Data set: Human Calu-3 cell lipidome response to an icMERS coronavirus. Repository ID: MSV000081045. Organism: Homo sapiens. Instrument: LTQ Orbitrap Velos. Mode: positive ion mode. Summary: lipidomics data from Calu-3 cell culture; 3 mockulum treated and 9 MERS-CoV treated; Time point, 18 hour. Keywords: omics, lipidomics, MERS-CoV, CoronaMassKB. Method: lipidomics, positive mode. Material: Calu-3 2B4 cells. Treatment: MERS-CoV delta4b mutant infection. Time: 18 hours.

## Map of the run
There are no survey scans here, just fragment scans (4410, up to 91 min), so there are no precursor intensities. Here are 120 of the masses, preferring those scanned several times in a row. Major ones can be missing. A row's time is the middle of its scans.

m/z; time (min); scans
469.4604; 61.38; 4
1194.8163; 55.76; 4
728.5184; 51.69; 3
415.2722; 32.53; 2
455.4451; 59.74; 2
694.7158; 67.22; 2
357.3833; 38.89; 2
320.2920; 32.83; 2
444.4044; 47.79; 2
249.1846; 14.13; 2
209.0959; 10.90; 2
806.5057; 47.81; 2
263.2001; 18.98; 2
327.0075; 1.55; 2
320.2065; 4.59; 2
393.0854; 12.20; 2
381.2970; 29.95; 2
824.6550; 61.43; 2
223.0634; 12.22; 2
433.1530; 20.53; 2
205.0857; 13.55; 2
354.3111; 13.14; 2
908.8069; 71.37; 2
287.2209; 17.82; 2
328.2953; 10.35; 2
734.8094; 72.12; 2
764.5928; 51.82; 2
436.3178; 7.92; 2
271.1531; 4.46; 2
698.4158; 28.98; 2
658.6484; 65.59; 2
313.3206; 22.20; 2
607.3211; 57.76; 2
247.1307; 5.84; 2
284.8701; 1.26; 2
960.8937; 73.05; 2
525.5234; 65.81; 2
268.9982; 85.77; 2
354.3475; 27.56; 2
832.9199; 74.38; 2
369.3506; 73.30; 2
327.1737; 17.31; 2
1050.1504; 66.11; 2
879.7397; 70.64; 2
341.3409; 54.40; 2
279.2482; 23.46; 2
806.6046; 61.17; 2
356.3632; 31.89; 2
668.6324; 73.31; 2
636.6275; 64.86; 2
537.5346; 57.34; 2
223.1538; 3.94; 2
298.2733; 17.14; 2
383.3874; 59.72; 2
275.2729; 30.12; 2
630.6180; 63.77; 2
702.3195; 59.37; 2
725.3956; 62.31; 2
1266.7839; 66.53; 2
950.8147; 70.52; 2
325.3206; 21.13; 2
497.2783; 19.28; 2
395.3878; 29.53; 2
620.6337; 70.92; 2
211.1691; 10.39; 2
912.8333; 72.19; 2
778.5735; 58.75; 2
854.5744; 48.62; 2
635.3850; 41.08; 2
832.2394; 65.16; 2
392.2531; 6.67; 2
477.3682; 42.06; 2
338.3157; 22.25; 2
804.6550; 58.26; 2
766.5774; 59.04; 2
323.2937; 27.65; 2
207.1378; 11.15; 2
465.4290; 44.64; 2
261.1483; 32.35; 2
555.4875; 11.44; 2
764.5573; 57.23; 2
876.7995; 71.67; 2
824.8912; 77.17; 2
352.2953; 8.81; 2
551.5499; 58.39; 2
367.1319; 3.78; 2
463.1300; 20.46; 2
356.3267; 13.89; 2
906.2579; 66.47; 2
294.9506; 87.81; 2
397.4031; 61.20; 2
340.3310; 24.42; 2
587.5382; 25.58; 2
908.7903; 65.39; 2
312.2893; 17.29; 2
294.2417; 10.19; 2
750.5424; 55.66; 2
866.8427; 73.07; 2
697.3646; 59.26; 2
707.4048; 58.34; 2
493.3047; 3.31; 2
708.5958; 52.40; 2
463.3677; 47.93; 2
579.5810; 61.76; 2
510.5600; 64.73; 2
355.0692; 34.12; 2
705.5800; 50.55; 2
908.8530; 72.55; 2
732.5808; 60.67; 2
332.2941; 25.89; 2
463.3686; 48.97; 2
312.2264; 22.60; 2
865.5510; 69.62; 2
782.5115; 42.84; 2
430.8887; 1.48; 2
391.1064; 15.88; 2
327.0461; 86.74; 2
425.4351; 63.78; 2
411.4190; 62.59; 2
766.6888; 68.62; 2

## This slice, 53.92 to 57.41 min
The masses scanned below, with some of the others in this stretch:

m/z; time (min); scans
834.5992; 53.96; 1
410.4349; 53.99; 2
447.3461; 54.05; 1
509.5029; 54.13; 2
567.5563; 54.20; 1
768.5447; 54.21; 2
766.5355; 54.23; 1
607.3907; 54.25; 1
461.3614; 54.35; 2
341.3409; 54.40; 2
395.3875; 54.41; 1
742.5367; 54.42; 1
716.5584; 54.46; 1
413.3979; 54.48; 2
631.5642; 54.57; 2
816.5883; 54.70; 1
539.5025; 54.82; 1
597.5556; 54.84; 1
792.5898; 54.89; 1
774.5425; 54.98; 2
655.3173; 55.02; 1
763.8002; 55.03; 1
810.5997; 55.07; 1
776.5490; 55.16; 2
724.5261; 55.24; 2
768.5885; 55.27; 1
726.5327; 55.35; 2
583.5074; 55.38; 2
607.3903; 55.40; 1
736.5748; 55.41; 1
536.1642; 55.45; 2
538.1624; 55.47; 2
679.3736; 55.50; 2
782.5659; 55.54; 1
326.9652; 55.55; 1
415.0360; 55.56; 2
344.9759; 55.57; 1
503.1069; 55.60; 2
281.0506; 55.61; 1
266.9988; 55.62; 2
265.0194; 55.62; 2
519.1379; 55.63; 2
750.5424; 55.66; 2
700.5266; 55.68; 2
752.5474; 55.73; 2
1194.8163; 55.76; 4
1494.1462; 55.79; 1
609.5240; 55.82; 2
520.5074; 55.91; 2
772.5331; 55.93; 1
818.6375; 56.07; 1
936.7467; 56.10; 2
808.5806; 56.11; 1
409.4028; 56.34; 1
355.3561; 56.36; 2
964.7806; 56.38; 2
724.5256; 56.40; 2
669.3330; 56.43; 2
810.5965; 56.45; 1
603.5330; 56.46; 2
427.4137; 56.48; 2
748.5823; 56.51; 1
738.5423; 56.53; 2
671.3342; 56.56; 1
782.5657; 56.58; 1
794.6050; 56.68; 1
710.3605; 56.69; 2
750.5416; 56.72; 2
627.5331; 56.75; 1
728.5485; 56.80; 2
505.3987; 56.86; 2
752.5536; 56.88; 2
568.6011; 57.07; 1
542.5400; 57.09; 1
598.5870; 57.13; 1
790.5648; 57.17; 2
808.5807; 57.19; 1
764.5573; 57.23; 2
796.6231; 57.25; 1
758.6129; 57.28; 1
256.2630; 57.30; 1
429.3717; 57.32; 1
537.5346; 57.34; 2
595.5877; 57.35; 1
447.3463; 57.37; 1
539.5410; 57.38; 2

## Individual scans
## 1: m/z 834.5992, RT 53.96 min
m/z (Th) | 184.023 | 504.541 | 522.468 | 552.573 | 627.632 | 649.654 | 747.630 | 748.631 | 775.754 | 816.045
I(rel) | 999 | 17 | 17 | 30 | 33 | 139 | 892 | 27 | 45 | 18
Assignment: Probably PC 40:6, C48H84NO8P, as [M+H]+. (p = 0.71).
Peaks: 184.023: C7H6NO5+; 649.654: C46H83N+•

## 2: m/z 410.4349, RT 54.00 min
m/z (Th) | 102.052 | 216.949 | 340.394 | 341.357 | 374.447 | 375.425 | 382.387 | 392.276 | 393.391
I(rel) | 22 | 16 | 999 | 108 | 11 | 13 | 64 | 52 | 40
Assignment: Best ion formula, uncertain: C27H56NO+. (p = 0.75).
Peaks: 340.394: C23H50N+

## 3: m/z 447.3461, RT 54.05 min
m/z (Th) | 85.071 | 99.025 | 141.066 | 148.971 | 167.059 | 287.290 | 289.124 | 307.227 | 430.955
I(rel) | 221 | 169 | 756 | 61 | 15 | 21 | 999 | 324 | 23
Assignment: Best ion formula, uncertain: C28H47O4+. Much of the strong signal is not assigned to this ion.

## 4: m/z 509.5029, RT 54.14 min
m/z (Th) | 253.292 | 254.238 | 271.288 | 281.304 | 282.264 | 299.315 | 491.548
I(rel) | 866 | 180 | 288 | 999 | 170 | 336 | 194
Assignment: Composition C32H65N2O2+; not identified further. This scan alone may not settle the call. Much of the strong signal is not assigned to this ion.

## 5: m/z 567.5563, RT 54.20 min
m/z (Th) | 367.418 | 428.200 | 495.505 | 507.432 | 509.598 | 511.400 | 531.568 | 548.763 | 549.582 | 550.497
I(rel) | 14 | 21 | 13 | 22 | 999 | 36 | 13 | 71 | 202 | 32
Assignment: Likely inorganic or metal-containing ion. (p = 0.65)

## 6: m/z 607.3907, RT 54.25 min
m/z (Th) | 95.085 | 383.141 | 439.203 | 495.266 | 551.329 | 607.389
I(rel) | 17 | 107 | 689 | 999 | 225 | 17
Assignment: C38H56O4P+; most likely C38H55O4P as [M+H]+. No structure assigned. (p = 0.88). Likely class: Organic phosphoric acids and derivatives.
Candidates for C38H55O4P [M+H]+, with the chance of each: CC(C)(C)c1ccc(OP(=O)(Oc2ccc(C(C)(C)C)cc2C(C)(C)C)Oc2ccc(C(C)(C)C)cc2C(C)(C)C)cc1 (in silico), p=0.16; (2-tert-butylphenyl) bis(2,4-ditert-butylphenyl) phosphate, CC(C)(C)c1ccc(OP(=O)(Oc2ccccc2C(C)(C)C)Oc2ccc(C(C)(C)C)cc2C(C)(C)C)c(C(C)(C)C)c1, p=0.04; something else, p=0.80
Peaks: 383.141: C22H24O4P+; 439.203: C26H32O4P+; 495.266: C30H40O4P+; 551.329: C34H48O4P+; 607.389: C38H56O4P+ precursor

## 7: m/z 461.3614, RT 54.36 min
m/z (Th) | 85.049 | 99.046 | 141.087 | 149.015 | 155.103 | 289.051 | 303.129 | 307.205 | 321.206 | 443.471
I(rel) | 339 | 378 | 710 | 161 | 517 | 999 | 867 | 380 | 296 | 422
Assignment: Composition C29H49O4+; not identified further. This scan alone may not settle the call. Much of the strong signal is not assigned to this ion.

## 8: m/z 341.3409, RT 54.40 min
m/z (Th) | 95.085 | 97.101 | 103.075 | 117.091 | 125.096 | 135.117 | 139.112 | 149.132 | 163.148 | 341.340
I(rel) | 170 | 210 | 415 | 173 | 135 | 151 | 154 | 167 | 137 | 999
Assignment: Composition C22H45O2+; not identified further. (p = 1.00). Likely class: Fatty Acyls.
Peaks: 95.085: C7H11+; 97.101: C7H13+; 103.075: C5H11O2+; 117.091: C6H13O2+; 125.096: C8H13O+; 135.117: C10H15+; 139.112: C9H15O+; 149.132: C11H17+; 163.148: C12H19+; 341.340: C22H45O2+ precursor

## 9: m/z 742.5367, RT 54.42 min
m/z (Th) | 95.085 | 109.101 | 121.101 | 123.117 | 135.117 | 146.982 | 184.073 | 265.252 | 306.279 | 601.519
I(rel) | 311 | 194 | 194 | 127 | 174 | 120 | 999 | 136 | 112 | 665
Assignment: Composition C41H77NO8P+; not identified further. (p = 1.00). Likely class: Glycerophospholipids.
Peaks: 95.085: C7H11+; 109.101: C8H13+; 121.101: C9H13+; 123.117: C9H15+; 135.117: C10H15+; 184.073: C5H15NO4P+; 265.252: C18H33O+; 306.279: C20H36NO+; 601.519: C39H69O4+

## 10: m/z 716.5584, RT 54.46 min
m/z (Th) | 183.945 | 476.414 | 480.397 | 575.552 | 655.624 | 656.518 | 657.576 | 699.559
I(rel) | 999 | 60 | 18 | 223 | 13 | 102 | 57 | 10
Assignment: Best ion formula, uncertain: C40H79NO7P+. Another ion of the same compound would help confirm this. Much of the strong signal is not assigned to this ion.

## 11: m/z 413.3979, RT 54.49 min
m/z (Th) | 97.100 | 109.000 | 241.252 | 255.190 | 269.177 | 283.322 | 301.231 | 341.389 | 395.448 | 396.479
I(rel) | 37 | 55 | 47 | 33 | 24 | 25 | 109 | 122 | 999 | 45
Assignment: Best ion formula, uncertain: C26H53O3+. This scan alone may not settle the call. Much of the strong signal is not assigned to this ion.

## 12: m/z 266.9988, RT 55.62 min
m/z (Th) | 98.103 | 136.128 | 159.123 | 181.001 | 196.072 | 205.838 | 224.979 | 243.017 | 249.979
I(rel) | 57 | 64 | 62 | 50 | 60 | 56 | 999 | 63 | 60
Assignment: Likely inorganic or metal-containing ion. This scan alone may not settle the call. (p = 0.74)

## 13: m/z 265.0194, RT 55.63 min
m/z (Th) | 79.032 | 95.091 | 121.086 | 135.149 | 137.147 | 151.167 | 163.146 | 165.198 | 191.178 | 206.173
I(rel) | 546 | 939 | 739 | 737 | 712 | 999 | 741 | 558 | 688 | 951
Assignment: Likely inorganic or metal-containing ion. This scan alone may not settle the call. (p = 0.78)

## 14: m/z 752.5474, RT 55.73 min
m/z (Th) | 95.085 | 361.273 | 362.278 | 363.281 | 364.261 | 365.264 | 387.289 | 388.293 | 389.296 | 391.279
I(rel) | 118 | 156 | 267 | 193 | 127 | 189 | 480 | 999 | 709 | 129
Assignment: Small ions: 95.085 C7H11+.

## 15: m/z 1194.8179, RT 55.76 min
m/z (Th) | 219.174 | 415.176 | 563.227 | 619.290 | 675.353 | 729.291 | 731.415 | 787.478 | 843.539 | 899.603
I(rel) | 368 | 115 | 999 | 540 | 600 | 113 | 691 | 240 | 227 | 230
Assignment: Best ion formula, uncertain: C73H112NO12+. (p = 0.35).
Peaks: 219.174: C15H23O+; 415.176: C23H27O7+; 675.353: C40H51O9+; 729.291: C41H45O12+; 731.415: C44H59O9+; 787.478: C48H67O9+; 843.539: C52H75O9+; 899.603: C56H83O9+

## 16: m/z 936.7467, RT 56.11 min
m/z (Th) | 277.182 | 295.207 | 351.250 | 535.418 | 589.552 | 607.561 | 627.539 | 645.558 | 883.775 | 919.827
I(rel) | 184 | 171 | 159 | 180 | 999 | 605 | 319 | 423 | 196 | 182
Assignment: Best ion formula, uncertain: C55H102NO10+. This scan alone may not settle the call.

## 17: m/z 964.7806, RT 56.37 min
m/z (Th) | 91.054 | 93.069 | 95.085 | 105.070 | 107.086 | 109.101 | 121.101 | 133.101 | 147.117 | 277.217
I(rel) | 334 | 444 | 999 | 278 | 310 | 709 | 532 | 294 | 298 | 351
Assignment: Best ion formula, uncertain: C57H106NO10+.
Peaks: 91.054: C7H7+; 93.069: C7H9+; 95.085: C7H11+; 105.070: C8H9+; 107.086: C8H11+; 109.101: C8H13+; 121.101: C9H13+; 133.101: C10H13+; 147.117: C11H15+; 277.217: C18H29O2+

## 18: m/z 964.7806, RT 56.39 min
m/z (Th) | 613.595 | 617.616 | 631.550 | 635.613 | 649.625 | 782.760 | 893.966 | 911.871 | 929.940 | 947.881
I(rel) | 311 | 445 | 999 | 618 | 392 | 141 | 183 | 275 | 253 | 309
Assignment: Best ion formula, uncertain: C57H106NO10+.
Peaks: 631.550: C37H75O7+; 635.613: C45H79O+; 649.625: C46H81O+; 782.760: C49H100NO5+

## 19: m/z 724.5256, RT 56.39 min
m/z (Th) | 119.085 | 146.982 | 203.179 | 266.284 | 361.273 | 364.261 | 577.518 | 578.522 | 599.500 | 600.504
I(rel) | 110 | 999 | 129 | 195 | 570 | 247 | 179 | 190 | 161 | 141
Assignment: Composition C41H75NO7P+; not identified further. (p = 1.00). Likely class: Glycerophospholipids.
Peaks: 119.085: C9H11+; 203.179: C15H23+; 266.284: C18H36N+; 361.273: C23H37O3+; 364.261: C18H39NO4P+; 577.518: C37H69O4+

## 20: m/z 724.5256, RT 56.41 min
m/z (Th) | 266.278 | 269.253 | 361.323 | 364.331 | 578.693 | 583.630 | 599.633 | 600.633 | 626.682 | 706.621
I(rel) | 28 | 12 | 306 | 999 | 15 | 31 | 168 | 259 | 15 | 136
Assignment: Composition C41H75NO7P+; not identified further. This scan alone may not settle the call.

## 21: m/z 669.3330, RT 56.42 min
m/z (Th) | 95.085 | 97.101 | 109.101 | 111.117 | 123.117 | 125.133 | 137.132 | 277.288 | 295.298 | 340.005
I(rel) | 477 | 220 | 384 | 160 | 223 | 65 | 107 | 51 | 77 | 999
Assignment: Small ions: 137.132 C10H17+, 125.133 C9H17+, 123.117 C9H15+, 111.117 C8H15+, 109.101 C8H13+, 97.101 C7H13+, 95.085 C7H11+. Tentative formulas, best first: C31H49N4O12+, score 0.09.

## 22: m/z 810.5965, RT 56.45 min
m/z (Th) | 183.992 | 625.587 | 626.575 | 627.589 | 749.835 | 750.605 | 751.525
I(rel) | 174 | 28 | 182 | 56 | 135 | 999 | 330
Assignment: Best ion formula, uncertain: C46H85NO8P+. This scan alone may not settle the call.

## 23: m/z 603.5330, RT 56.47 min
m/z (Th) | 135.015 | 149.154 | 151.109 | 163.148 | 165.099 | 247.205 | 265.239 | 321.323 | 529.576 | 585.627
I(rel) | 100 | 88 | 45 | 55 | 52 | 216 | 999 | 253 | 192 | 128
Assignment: Best ion formula, uncertain: C39H71O4+. This scan alone may not settle the call. Much of the strong signal is not assigned to this ion.

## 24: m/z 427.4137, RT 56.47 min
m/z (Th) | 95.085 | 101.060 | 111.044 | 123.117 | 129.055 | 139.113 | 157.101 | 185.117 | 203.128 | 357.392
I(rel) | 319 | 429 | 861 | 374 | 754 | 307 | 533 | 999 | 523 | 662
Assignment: Tentative formulas, best first: C27H55O3+, score 0.75. The first would be C27H54O3 as [M+H]+. Assuming C27H55O3+: assigned product ions: 123.117 C9H15+, 101.060 C5H9O2+, 95.085 C7H11+.

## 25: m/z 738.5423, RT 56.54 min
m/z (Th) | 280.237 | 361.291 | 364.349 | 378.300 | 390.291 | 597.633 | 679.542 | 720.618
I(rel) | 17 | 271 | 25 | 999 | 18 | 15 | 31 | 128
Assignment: Composition C42H77NO7P+; not identified further. (p = 0.96). Likely class: Glycerophospholipids. This scan alone may not settle the call.
Peaks: 378.300: C23H40NO3+

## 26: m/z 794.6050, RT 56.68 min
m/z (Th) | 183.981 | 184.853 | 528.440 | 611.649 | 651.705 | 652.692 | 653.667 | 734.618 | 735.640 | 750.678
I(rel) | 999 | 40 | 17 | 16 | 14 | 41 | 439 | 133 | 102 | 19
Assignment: Best ion formula, uncertain: C46H85NO7P+. This scan alone may not settle the call.

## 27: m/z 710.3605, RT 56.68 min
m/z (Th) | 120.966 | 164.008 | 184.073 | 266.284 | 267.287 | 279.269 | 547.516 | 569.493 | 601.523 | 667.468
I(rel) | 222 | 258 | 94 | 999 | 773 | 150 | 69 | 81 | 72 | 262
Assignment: No confident match or formula.

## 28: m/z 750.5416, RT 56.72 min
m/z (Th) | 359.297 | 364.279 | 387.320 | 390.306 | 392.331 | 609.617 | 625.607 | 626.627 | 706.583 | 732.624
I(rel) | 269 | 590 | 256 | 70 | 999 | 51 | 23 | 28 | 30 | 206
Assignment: Best ion formula, uncertain: C43H77NO7P+. This scan alone may not settle the call.

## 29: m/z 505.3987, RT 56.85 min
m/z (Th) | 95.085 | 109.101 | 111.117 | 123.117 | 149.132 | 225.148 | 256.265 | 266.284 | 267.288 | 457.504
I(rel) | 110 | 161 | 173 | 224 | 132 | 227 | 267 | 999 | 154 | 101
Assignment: Tentative formulas, best first: C30H53N2O4+, score 0.55. The first would be C30H52N2O4 as [M+H]+. Assuming C30H53N2O4+: fragments: 266.284 C18H36N+, 225.148 C13H21O3+, 149.132 C11H17+, 123.117 C9H15+, 111.117 C8H15+, 109.101 C8H13+, 95.085 C7H11+.

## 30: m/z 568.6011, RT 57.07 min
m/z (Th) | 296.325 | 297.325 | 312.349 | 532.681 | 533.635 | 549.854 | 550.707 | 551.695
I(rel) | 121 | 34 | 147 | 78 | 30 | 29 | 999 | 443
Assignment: Composition C37H78NO2+; not identified further. This scan alone may not settle the call.

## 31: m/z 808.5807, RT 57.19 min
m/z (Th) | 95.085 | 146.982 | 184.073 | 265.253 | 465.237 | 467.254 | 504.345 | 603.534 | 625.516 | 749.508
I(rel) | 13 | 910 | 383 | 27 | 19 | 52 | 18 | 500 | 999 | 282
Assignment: Best ion formula, uncertain: C44H84NNaO8P+. (p = 0.77). Likely class: Glycerophospholipids.
Peaks: 146.982: C2H5NaO4P+; 467.254: C23H41NaO6P+; 749.508: C41H75NaO8P+

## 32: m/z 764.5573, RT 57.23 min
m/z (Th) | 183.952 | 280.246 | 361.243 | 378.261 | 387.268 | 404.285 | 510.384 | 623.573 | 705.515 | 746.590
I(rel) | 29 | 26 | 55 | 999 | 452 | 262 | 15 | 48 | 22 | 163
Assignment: Composition C44H79NO7P+; not identified further. This scan alone may not settle the call.

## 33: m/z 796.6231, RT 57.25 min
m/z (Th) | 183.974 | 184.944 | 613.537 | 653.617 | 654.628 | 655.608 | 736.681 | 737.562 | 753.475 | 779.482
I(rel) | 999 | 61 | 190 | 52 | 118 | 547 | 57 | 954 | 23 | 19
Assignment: Best ion formula, uncertain: C46H87NO7P+. Much of the strong signal is not assigned to this ion.

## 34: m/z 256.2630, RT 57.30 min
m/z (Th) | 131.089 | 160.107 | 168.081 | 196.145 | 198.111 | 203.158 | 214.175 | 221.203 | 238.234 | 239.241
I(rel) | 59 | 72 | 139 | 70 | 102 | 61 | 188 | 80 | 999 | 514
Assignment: Best ion formula, uncertain: C16H34NO+. Much of the strong signal is not assigned to this ion.

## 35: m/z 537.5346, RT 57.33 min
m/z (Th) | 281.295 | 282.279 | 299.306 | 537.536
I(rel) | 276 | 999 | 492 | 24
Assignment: [M+H]+ of C34H68N2O2; probably N-[2-(hexadecanoylamino)ethyl]hexadecanamide, CCCCCCCCCCCCCCCC(=O)NCCNC(=O)CCCCCCCCCCCCCCC or a near isomer. (p = 0.73). Likely class: Fatty Acyls.
Peaks: 281.295: C18H37N2+; 282.279: C18H36NO+; 299.306: C18H39N2O+; 537.536: C34H69N2O2+ precursor

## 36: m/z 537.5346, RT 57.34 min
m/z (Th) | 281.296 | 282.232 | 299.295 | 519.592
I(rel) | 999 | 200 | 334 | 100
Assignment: Composition C34H69N2O2+; not identified further. (p = 0.96).
Candidates for C34H68N2O2 [M+H]+, with the chance of each: 2-hexyl-N-[2-(2-hexyldecanoylamino)ethyl]decanamide, CCCCCCCCC(CCCCCC)C(=O)NCCNC(=O)C(CCCCCC)CCCCCCCC, p=0.24; something else, p=0.76
Peaks: 281.296: C18H37N2+; 299.295: C19H39O2+

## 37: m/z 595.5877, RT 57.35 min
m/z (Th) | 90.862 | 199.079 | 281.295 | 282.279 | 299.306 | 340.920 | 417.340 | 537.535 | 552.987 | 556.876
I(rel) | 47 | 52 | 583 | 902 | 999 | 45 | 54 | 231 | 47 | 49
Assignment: Tentative formulas, best first: C36H75N4O2+, score 0.22.

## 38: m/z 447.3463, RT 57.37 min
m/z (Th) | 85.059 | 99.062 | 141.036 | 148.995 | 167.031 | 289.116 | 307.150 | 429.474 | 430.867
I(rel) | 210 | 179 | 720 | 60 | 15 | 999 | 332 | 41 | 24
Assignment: Best ion formula, uncertain: C28H47O4+. This scan alone may not settle the call. Much of the strong signal is not assigned to this ion.

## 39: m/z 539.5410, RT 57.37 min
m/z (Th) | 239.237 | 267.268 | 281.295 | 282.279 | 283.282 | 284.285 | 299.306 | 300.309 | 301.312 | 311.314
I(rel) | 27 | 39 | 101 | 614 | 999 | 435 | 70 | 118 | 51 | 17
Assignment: Composition C34H69N2O2+; not identified further. What was isolated is the M+2 isotope of that ion.

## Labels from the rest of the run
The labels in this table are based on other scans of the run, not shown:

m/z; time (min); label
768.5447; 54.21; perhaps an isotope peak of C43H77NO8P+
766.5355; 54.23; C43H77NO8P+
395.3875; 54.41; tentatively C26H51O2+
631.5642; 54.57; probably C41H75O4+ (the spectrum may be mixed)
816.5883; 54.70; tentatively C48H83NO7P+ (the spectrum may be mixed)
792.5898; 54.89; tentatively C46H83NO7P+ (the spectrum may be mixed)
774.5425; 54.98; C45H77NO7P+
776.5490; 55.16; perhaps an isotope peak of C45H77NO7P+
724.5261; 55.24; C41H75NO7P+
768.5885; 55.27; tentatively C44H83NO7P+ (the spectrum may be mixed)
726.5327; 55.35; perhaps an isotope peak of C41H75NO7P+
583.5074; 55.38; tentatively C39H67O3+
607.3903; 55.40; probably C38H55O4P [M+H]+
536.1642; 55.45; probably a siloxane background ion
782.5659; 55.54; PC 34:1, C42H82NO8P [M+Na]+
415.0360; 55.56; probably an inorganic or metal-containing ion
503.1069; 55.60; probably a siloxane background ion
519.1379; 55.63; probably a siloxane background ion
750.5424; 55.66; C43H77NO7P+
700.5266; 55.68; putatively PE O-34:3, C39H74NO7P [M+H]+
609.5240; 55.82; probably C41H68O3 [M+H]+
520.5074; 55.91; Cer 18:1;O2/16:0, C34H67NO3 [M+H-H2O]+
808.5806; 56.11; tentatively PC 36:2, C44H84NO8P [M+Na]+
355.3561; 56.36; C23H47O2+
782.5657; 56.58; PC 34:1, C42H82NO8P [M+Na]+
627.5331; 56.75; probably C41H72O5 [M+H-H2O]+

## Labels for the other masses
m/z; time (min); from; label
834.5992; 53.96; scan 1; likely PC 40:6, C48H84NO8P [M+H]+
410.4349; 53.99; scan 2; tentatively C27H56NO+
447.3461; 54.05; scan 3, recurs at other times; tentatively C28H47O4+ (the spectrum may be mixed) (perhaps background, or a peak's tail)
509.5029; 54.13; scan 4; probably C32H65N2O2+ (the spectrum may be mixed)
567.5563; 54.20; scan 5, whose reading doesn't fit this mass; unknown
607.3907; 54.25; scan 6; probably C38H55O4P [M+H]+
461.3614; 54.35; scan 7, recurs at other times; probably C29H49O4+ (the spectrum may be mixed) (perhaps background, or a peak's tail)
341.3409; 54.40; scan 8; C22H45O2+
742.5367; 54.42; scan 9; C41H77NO8P+
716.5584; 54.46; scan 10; tentatively C40H79NO7P+ (the spectrum may be mixed)
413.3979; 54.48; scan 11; tentatively C26H53O3+ (the spectrum may be mixed)
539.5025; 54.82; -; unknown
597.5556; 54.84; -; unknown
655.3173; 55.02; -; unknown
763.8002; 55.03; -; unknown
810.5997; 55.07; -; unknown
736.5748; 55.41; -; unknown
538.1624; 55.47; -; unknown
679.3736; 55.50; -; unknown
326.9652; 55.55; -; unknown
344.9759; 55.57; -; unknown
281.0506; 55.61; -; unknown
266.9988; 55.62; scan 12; probably an inorganic or metal-containing ion
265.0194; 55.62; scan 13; probably an inorganic or metal-containing ion
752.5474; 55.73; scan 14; unknown
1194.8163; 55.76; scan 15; tentatively C73H112NO12+
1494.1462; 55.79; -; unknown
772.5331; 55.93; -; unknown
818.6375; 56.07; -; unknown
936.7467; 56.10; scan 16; tentatively C55H102NO10+
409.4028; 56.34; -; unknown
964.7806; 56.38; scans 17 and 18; tentatively C57H106NO10+
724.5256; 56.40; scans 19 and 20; C41H75NO7P+
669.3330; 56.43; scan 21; unknown
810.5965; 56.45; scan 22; tentatively C46H85NO8P+
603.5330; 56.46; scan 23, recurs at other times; tentatively C39H71O4+ (the spectrum may be mixed) (perhaps background, or a peak's tail)
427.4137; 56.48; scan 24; unknown
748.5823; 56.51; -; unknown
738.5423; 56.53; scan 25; probably C42H77NO7P+
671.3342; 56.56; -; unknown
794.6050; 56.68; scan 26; tentatively C46H85NO7P+
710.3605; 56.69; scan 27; unknown
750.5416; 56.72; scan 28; tentatively C43H77NO7P+
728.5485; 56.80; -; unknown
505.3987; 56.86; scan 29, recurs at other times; unknown (perhaps background, or a peak's tail)
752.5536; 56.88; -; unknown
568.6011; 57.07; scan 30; probably C37H78NO2+
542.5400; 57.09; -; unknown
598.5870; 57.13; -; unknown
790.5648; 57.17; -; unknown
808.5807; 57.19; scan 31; tentatively C44H84NNaO8P+
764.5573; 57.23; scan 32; probably C44H79NO7P+
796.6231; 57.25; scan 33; tentatively C46H87NO7P+ (the spectrum may be mixed)
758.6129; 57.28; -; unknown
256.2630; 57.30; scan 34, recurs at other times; tentatively C16H34NO+ (the spectrum may be mixed) (perhaps background, or a peak's tail)
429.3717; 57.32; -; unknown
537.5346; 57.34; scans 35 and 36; likely N-[2-(hexadecanoylamino)ethyl]hexadecanamide or an isomer, C34H68N2O2 [M+H]+, usually a lab contaminant
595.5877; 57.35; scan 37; unknown
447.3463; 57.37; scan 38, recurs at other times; tentatively C28H47O4+ (the spectrum may be mixed) (perhaps background, or a peak's tail)
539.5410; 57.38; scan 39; perhaps an isotope peak of C34H69N2O2+